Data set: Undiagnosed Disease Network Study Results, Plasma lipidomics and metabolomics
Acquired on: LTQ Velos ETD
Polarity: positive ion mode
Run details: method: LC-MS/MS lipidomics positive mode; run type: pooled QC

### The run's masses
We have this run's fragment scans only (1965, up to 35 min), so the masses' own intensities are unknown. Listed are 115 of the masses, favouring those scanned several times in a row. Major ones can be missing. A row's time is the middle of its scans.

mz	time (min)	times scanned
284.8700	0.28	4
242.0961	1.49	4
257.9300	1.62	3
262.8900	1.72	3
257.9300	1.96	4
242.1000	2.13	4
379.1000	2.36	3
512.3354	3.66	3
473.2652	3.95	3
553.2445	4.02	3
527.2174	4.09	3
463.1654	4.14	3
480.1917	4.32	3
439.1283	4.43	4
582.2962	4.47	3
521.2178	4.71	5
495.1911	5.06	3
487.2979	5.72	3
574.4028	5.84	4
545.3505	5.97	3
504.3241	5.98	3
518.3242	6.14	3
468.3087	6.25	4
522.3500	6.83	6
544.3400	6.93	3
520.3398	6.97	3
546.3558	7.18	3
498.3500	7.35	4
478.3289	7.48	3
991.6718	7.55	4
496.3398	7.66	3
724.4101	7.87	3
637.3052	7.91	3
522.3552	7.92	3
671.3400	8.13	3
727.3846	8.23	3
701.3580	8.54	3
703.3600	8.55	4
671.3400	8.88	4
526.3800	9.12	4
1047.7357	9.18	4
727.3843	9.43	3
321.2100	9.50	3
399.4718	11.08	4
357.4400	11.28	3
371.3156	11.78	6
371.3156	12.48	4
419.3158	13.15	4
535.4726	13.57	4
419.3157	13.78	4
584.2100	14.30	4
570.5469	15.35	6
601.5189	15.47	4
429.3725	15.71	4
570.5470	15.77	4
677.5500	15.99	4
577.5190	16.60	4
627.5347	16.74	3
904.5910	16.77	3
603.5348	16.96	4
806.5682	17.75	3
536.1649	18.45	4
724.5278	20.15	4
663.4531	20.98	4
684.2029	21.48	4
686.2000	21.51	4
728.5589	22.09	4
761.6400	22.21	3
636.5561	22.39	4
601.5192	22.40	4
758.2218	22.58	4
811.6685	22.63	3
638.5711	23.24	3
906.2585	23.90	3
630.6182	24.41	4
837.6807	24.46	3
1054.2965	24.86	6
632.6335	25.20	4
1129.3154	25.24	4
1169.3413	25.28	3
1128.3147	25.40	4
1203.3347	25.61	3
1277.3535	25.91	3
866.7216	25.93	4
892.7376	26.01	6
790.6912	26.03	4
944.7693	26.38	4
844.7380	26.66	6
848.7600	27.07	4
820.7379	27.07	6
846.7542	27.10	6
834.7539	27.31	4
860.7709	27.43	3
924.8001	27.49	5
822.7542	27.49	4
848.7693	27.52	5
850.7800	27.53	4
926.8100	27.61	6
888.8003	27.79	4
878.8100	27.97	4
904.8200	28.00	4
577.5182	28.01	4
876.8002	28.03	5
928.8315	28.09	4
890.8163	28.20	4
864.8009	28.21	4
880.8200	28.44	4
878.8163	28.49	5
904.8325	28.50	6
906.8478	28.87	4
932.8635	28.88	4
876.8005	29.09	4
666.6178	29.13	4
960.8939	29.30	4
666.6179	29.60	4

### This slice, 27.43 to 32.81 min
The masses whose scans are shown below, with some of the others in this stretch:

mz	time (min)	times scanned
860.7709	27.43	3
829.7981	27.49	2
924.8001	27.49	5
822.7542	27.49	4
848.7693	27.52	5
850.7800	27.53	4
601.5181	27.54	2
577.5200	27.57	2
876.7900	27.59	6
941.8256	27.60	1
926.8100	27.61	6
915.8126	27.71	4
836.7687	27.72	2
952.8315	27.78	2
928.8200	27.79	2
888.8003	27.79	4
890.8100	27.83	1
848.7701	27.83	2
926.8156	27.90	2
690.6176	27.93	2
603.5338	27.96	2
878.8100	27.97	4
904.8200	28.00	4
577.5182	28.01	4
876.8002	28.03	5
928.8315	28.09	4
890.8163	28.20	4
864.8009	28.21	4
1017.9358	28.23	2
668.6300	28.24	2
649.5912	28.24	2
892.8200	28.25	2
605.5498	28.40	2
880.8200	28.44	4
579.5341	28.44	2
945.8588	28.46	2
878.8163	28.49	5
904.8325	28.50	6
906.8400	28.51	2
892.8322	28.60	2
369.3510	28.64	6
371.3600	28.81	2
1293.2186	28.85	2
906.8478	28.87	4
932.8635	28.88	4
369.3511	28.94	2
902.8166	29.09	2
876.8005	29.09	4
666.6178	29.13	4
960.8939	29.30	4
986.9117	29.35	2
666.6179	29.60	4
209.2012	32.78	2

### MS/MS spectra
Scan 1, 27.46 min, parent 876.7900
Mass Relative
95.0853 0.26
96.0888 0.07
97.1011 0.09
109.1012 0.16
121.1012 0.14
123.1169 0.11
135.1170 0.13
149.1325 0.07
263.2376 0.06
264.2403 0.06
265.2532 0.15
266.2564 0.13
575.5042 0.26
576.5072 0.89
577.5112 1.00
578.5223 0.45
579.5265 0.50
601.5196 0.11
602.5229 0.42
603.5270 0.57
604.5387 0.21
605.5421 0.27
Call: Tentative composition C55H104NO6+. The selected precursor is its M+2 isotope peak.

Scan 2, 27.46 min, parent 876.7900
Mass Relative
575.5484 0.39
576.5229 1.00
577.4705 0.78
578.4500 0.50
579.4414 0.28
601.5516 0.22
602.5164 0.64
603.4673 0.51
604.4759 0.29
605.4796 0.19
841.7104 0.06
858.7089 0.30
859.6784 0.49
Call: Tentative composition C55H104NO6+. The selected precursor is its M+2 isotope peak.

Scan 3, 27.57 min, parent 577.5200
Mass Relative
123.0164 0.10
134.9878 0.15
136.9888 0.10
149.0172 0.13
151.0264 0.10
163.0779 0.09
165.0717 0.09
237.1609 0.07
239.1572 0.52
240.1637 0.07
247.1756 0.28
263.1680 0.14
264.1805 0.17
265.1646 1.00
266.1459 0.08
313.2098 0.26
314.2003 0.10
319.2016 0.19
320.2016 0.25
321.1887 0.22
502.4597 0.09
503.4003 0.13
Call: Composition C37H69O4+; not identified further. This scan alone may not settle the call. Much of the strong signal is not assigned to this ion.

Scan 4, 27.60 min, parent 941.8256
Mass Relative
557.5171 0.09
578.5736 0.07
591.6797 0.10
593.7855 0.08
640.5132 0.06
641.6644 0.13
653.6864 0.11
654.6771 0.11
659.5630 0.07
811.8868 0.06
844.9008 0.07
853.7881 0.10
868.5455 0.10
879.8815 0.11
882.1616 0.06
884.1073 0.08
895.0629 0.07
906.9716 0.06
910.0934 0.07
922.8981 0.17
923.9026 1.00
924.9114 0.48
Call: Tentative composition C59H109N2O6+. Another ion of the same compound would help confirm this.

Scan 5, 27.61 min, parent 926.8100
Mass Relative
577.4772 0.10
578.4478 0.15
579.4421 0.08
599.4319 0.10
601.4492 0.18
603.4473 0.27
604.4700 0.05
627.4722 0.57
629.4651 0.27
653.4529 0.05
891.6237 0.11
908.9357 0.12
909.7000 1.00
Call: Composition C59H106NO6+; not identified further. The selected precursor is its M+2 isotope peak.

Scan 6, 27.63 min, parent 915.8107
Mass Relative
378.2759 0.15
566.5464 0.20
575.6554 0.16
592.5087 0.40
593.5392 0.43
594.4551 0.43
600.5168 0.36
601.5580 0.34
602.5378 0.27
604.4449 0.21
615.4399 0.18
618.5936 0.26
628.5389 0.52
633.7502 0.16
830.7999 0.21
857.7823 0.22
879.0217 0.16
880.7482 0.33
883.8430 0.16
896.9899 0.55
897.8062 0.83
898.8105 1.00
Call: Tentative composition C57H107N2O6+. Another ion of the same compound would help confirm this. Confidence 0.89.
Assigned peaks: m/z 378.2759 C23H38O4+• | m/z 592.5087 C37H68O5+• | m/z 601.5580 C40H73O3+ | m/z 857.7823 C55H103NO5+• | m/z 897.8062 C57H105N2O5+ (H2O lost) | m/z 898.8105 C57H106N2O5+•

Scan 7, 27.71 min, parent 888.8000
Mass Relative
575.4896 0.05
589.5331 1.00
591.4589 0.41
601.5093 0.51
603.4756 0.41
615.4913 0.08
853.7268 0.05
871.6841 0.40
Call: Tentative composition C56H106NO6+.

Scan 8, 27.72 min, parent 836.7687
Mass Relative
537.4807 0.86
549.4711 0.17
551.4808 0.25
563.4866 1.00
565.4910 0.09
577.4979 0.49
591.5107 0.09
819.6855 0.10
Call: Composition C52H102NO6+; not identified further. This scan alone may not settle the call. Much of the strong signal is not assigned to this ion.

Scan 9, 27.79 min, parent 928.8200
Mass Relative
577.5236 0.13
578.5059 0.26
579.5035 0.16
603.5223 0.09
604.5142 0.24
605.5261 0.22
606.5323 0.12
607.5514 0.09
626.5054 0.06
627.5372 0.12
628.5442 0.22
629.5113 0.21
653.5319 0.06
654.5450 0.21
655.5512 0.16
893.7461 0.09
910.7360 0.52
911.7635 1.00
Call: Tentative composition C59H108NO6+. The selected precursor is its M+2 isotope peak.

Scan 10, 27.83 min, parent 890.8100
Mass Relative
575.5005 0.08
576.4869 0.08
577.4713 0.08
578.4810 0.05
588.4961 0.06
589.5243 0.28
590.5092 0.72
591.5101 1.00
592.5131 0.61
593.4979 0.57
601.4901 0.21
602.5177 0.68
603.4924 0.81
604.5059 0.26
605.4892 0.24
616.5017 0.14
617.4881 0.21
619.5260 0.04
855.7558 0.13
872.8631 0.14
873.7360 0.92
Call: Tentative composition C56H106NO6+. The selected precursor is its M+2 isotope peak.

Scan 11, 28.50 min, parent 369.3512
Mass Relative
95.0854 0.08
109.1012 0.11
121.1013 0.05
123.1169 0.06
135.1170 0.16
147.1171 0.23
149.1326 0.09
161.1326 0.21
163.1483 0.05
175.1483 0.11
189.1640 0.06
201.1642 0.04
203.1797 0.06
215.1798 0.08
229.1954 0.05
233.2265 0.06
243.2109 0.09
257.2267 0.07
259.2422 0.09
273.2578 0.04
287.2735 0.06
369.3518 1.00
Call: Composition C27H45+; not identified further. Confidence 1.00.
Assigned peaks: m/z 95.0854 C7H11+ | m/z 109.1012 C8H13+ | m/z 121.1013 C9H13+ | m/z 123.1169 C9H15+ | m/z 135.1170 C10H15+ | m/z 147.1171 C11H15+ | m/z 149.1326 C11H17+ | m/z 161.1326 C12H17+ | m/z 163.1483 C12H19+ | m/z 175.1483 C13H19+ | m/z 189.1640 C14H21+ | m/z 201.1642 C15H21+ | m/z 203.1797 C15H23+ | m/z 215.1798 C16H23+ | m/z 229.1954 C17H25+ | m/z 233.2265 C17H29+ | m/z 243.2109 C18H27+ | m/z 257.2267 C19H29+ | m/z 259.2422 C19H31+ | m/z 273.2578 C20H33+ (C7H12 lost) | m/z 287.2735 C21H35+ (C6H10 lost) | m/z 369.3518 precursor

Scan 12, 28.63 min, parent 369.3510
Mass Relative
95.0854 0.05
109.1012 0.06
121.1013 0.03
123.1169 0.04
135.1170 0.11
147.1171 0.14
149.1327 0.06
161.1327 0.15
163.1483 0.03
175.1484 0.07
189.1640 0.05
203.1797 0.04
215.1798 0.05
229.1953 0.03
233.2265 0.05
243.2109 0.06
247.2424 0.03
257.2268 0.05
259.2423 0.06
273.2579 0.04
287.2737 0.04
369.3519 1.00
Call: Composition C27H45+; not identified further. Confidence 1.00.
Assigned peaks: m/z 95.0854 C7H11+ | m/z 109.1012 C8H13+ | m/z 121.1013 C9H13+ | m/z 123.1169 C9H15+ | m/z 135.1170 C10H15+ | m/z 147.1171 C11H15+ | m/z 149.1327 C11H17+ | m/z 161.1327 C12H17+ | m/z 163.1483 C12H19+ | m/z 175.1484 C13H19+ | m/z 189.1640 C14H21+ | m/z 203.1797 C15H23+ | m/z 215.1798 C16H23+ | m/z 229.1953 C17H25+ | m/z 233.2265 C17H29+ | m/z 243.2109 C18H27+ | m/z 247.2424 C18H31+ | m/z 257.2268 C19H29+ | m/z 259.2423 C19H31+ | m/z 273.2579 C20H33+ (C7H12 lost) | m/z 287.2737 C21H35+ (C6H10 lost) | m/z 369.3519 precursor

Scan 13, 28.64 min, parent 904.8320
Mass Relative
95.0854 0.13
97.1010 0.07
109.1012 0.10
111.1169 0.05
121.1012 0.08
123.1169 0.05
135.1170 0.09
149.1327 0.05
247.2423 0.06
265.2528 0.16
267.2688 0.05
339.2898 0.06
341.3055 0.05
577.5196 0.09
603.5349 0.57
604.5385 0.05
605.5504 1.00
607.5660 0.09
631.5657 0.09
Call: triacylglycerol; TG 54:2; C57H106O6; [M+NH4]+.
Assigned peaks: m/z 95.0854 C7H11+ | m/z 97.1010 C7H13+ | m/z 109.1012 C8H13+ | m/z 111.1169 C8H15+ | m/z 121.1012 C9H13+ | m/z 123.1169 C9H15+ | m/z 135.1170 C10H15+ | m/z 149.1327 C11H17+ | m/z 247.2423 C18H31+ | m/z 265.2528 C18H33O+ | m/z 267.2688 C18H35O+ | m/z 339.2898 C21H39O3+ | m/z 341.3055 C21H41O3+ | m/z 577.5196 C37H69O4+ | m/z 603.5349 C39H71O4+ | m/z 605.5504 C39H73O4+ | m/z 607.5660 C39H75O4+ | m/z 631.5657 C41H75O4+

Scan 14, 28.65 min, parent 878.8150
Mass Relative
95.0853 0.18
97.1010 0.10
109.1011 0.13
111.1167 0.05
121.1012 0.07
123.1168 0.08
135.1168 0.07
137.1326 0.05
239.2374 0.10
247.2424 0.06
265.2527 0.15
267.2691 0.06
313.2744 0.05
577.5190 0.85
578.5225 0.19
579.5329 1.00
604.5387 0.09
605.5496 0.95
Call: Level 3: TG 52:1 | C55H104O6 | [M+NH4]+. Only the total of carbons and double bonds is known.
Assigned peaks: m/z 95.0853 C7H11+ | m/z 97.1010 C7H13+ | m/z 109.1011 C8H13+ | m/z 111.1167 C8H15+ | m/z 121.1012 C9H13+ | m/z 123.1168 C9H15+ | m/z 135.1168 C10H15+ | m/z 137.1326 C10H17+ | m/z 239.2374 C16H31O+ | m/z 247.2424 C18H31+ | m/z 265.2527 C18H33O+ | m/z 267.2691 C18H35O+ | m/z 313.2744 C19H37O3+ | m/z 577.5190 C37H69O4+ | m/z 579.5329 C37H71O4+ | m/z 605.5496 C39H73O4+

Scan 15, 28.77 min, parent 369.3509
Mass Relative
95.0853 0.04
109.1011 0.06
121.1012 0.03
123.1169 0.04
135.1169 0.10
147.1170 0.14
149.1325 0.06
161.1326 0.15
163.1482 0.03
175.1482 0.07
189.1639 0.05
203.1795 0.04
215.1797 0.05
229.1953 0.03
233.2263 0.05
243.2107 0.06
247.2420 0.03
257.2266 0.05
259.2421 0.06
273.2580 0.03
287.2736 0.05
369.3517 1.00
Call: Composition C27H45+; not identified further. Confidence 1.00.
Assigned peaks: m/z 95.0853 C7H11+ | m/z 109.1011 C8H13+ | m/z 121.1012 C9H13+ | m/z 123.1169 C9H15+ | m/z 135.1169 C10H15+ | m/z 147.1170 C11H15+ | m/z 149.1325 C11H17+ | m/z 161.1326 C12H17+ | m/z 163.1482 C12H19+ | m/z 175.1482 C13H19+ | m/z 189.1639 C14H21+ | m/z 203.1795 C15H23+ | m/z 215.1797 C16H23+ | m/z 229.1953 C17H25+ | m/z 233.2263 C17H29+ | m/z 243.2107 C18H27+ | m/z 247.2420 C18H31+ | m/z 257.2266 C19H29+ | m/z 259.2421 C19H31+ | m/z 273.2580 C20H33+ (C7H12 lost) | m/z 287.2736 C21H35+ (C6H10 lost) | m/z 369.3517 precursor

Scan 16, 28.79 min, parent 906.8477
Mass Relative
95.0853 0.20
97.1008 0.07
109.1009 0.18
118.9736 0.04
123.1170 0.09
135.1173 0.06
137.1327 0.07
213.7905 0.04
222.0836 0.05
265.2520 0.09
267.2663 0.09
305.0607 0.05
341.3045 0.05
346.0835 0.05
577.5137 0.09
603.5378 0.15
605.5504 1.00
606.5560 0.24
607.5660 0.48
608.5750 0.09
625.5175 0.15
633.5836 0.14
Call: triacylglycerol; TG 54:1; C57H108O6; [M+NH4]+.
Assigned peaks: m/z 95.0853 C7H11+ | m/z 97.1008 C7H13+ | m/z 109.1009 C8H13+ | m/z 123.1170 C9H15+ | m/z 135.1173 C10H15+ | m/z 137.1327 C10H17+ | m/z 265.2520 C18H33O+ | m/z 341.3045 C21H41O3+ | m/z 605.5504 C39H73O4+ | m/z 607.5660 C39H75O4+ | m/z 633.5836 C41H77O4+

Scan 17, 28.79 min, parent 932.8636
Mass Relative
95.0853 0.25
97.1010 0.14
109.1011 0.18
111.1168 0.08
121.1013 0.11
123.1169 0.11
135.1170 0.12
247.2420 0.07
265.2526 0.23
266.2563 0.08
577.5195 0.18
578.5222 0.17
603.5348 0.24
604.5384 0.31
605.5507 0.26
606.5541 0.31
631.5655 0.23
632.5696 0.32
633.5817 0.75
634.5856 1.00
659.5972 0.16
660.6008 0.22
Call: Lipid: TG 56:2 (C59H110O6, [M+NH4]+). Sum composition; the individual chains are not resolved.
Assigned peaks: m/z 95.0853 C7H11+ | m/z 97.1010 C7H13+ | m/z 109.1011 C8H13+ | m/z 111.1168 C8H15+ | m/z 121.1013 C9H13+ | m/z 123.1169 C9H15+ | m/z 135.1170 C10H15+ | m/z 247.2420 C18H31+ | m/z 265.2526 C18H33O+ | m/z 577.5195 C37H69O4+ | m/z 603.5348 C39H71O4+ | m/z 605.5507 C39H73O4+ | m/z 631.5655 C41H75O4+ | m/z 633.5817 C41H77O4+ | m/z 659.5972 C43H79O4+

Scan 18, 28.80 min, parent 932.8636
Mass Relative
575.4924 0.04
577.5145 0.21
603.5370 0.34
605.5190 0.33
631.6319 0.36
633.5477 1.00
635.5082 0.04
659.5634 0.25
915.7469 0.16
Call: C59H114NO6+; most likely C59H110O6 as [M+NH4]+. No structure assigned. Confidence 0.91.
Assigned peaks: m/z 603.5370 C39H71O4+ | m/z 633.5477 C40H73O5+

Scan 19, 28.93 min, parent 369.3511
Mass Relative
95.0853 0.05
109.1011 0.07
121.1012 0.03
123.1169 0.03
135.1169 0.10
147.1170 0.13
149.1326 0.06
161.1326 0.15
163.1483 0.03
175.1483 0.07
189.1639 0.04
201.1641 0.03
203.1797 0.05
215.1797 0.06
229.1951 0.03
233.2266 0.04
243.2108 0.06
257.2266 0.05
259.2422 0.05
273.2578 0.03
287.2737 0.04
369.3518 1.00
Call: Composition C27H45+; not identified further. Confidence 1.00. Likely class: Steroids and steroid derivatives.
Assigned peaks: m/z 95.0853 C7H11+ | m/z 109.1011 C8H13+ | m/z 121.1012 C9H13+ | m/z 123.1169 C9H15+ | m/z 135.1169 C10H15+ | m/z 147.1170 C11H15+ | m/z 149.1326 C11H17+ | m/z 161.1326 C12H17+ | m/z 163.1483 C12H19+ | m/z 175.1483 C13H19+ | m/z 189.1639 C14H21+ | m/z 201.1641 C15H21+ | m/z 203.1797 C15H23+ | m/z 215.1797 C16H23+ | m/z 229.1951 C17H25+ | m/z 233.2266 C17H29+ | m/z 243.2108 C18H27+ | m/z 257.2266 C19H29+ | m/z 259.2422 C19H31+ | m/z 273.2578 C20H33+ (C7H12 lost) | m/z 287.2737 C21H35+ (C6H10 lost) | m/z 369.3518 precursor

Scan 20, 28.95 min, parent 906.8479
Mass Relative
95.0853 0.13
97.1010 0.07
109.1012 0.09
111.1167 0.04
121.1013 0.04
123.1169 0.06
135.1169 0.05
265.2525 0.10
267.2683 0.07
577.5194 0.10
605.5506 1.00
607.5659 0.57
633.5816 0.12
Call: Lipid: TG 54:1 (C57H108O6, [M+NH4]+).
Assigned peaks: m/z 95.0853 C7H11+ | m/z 97.1010 C7H13+ | m/z 109.1012 C8H13+ | m/z 111.1167 C8H15+ | m/z 121.1013 C9H13+ | m/z 123.1169 C9H15+ | m/z 135.1169 C10H15+ | m/z 265.2525 C18H33O+ | m/z 267.2683 C18H35O+ | m/z 577.5194 C37H69O4+ | m/z 605.5506 C39H73O4+ | m/z 607.5659 C39H75O4+ | m/z 633.5816 C41H77O4+

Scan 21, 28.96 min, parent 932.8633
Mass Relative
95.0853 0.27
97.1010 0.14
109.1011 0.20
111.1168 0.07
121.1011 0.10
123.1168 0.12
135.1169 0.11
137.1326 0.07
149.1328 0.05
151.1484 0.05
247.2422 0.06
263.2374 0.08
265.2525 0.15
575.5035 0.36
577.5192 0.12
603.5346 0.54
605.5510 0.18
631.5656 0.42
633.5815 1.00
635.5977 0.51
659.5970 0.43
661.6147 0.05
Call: [M+NH4]+ of TG 56:2, C59H110O6 (rule-based lipid annotation).
Assigned peaks: m/z 95.0853 C7H11+ | m/z 97.1010 C7H13+ | m/z 109.1011 C8H13+ | m/z 111.1168 C8H15+ | m/z 121.1011 C9H13+ | m/z 123.1168 C9H15+ | m/z 135.1169 C10H15+ | m/z 137.1326 C10H17+ | m/z 149.1328 C11H17+ | m/z 151.1484 C11H19+ | m/z 247.2422 C18H31+ | m/z 263.2374 C18H31O+ | m/z 265.2525 C18H33O+ | m/z 575.5035 C37H67O4+ | m/z 577.5192 C37H69O4+ | m/z 603.5346 C39H71O4+ | m/z 605.5510 C39H73O4+ | m/z 631.5656 C41H75O4+ | m/z 633.5815 C41H77O4+ | m/z 635.5977 C41H79O4+ | m/z 659.5970 C43H79O4+ | m/z 661.6147 C43H81O4+

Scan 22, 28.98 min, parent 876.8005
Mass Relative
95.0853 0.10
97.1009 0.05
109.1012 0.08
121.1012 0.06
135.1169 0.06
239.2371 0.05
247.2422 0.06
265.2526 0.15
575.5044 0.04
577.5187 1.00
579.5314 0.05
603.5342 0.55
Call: [M+NH4]+ of TG 52:2, C55H102O6 (rule-based lipid annotation).
Assigned peaks: m/z 95.0853 C7H11+ | m/z 97.1009 C7H13+ | m/z 109.1012 C8H13+ | m/z 121.1012 C9H13+ | m/z 135.1169 C10H15+ | m/z 239.2371 C16H31O+ | m/z 247.2422 C18H31+ | m/z 265.2526 C18H33O+ | m/z 575.5044 C37H67O4+ | m/z 577.5187 C37H69O4+ | m/z 603.5342 C39H71O4+

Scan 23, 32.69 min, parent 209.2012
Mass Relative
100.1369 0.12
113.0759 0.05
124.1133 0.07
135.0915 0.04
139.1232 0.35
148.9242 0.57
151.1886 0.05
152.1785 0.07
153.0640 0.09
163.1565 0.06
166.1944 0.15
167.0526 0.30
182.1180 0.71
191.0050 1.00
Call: Precursor loses HNCO to 166.1944. By mass alone: 139.1232 C8H15N2+.

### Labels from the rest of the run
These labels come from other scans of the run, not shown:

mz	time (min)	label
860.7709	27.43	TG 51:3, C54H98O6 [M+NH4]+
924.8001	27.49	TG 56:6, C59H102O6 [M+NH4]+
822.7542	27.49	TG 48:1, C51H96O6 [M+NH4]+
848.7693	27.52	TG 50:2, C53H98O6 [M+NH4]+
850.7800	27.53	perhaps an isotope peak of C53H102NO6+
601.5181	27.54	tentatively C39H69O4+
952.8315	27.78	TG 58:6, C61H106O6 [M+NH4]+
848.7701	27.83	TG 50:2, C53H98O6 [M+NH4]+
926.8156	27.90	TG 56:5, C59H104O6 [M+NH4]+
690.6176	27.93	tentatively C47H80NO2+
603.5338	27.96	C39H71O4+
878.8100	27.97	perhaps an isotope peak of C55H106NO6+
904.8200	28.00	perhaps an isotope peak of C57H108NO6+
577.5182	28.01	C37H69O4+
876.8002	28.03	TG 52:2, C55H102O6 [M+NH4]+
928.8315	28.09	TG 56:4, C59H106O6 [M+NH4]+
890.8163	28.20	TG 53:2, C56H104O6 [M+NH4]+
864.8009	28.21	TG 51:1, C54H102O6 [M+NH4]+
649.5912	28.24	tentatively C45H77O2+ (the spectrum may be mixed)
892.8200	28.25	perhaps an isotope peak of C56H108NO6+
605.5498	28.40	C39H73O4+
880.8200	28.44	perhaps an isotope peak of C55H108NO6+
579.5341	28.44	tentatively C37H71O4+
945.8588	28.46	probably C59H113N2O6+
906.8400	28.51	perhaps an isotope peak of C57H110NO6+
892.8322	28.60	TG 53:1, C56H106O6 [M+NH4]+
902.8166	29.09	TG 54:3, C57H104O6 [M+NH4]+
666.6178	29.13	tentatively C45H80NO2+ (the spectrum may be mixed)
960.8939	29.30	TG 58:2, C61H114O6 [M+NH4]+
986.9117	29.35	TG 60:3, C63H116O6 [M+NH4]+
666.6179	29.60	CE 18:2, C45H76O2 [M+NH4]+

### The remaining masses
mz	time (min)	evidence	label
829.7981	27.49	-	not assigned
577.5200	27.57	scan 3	probably C37H69O4+ (the spectrum may be mixed)
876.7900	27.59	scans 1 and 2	perhaps an isotope peak of C55H104NO6+
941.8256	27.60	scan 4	tentatively C59H109N2O6+
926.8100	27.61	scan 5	perhaps an isotope peak of C59H106NO6+
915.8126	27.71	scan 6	tentatively C57H107N2O6+
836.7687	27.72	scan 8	probably C52H102NO6+ (the spectrum may be mixed)
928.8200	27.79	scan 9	perhaps an isotope peak of C59H108NO6+
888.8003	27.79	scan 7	tentatively C56H106NO6+
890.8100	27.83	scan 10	perhaps an isotope peak of C56H106NO6+
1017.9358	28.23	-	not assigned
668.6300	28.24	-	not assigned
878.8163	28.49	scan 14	TG 52:1, C55H104O6 [M+NH4]+
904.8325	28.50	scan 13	TG 54:2, C57H106O6 [M+NH4]+
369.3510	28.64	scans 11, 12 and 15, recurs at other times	C27H45+ (perhaps background, or a peak's tail)
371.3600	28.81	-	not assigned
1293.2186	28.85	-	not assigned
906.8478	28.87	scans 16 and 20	TG 54:1, C57H108O6 [M+NH4]+
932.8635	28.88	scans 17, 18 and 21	TG 56:2, C59H110O6 [M+NH4]+
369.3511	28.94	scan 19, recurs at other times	C27H45+ (perhaps background, or a peak's tail)
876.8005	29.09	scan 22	TG 52:2, C55H102O6 [M+NH4]+
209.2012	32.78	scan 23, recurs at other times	not assigned (perhaps background, or a peak's tail)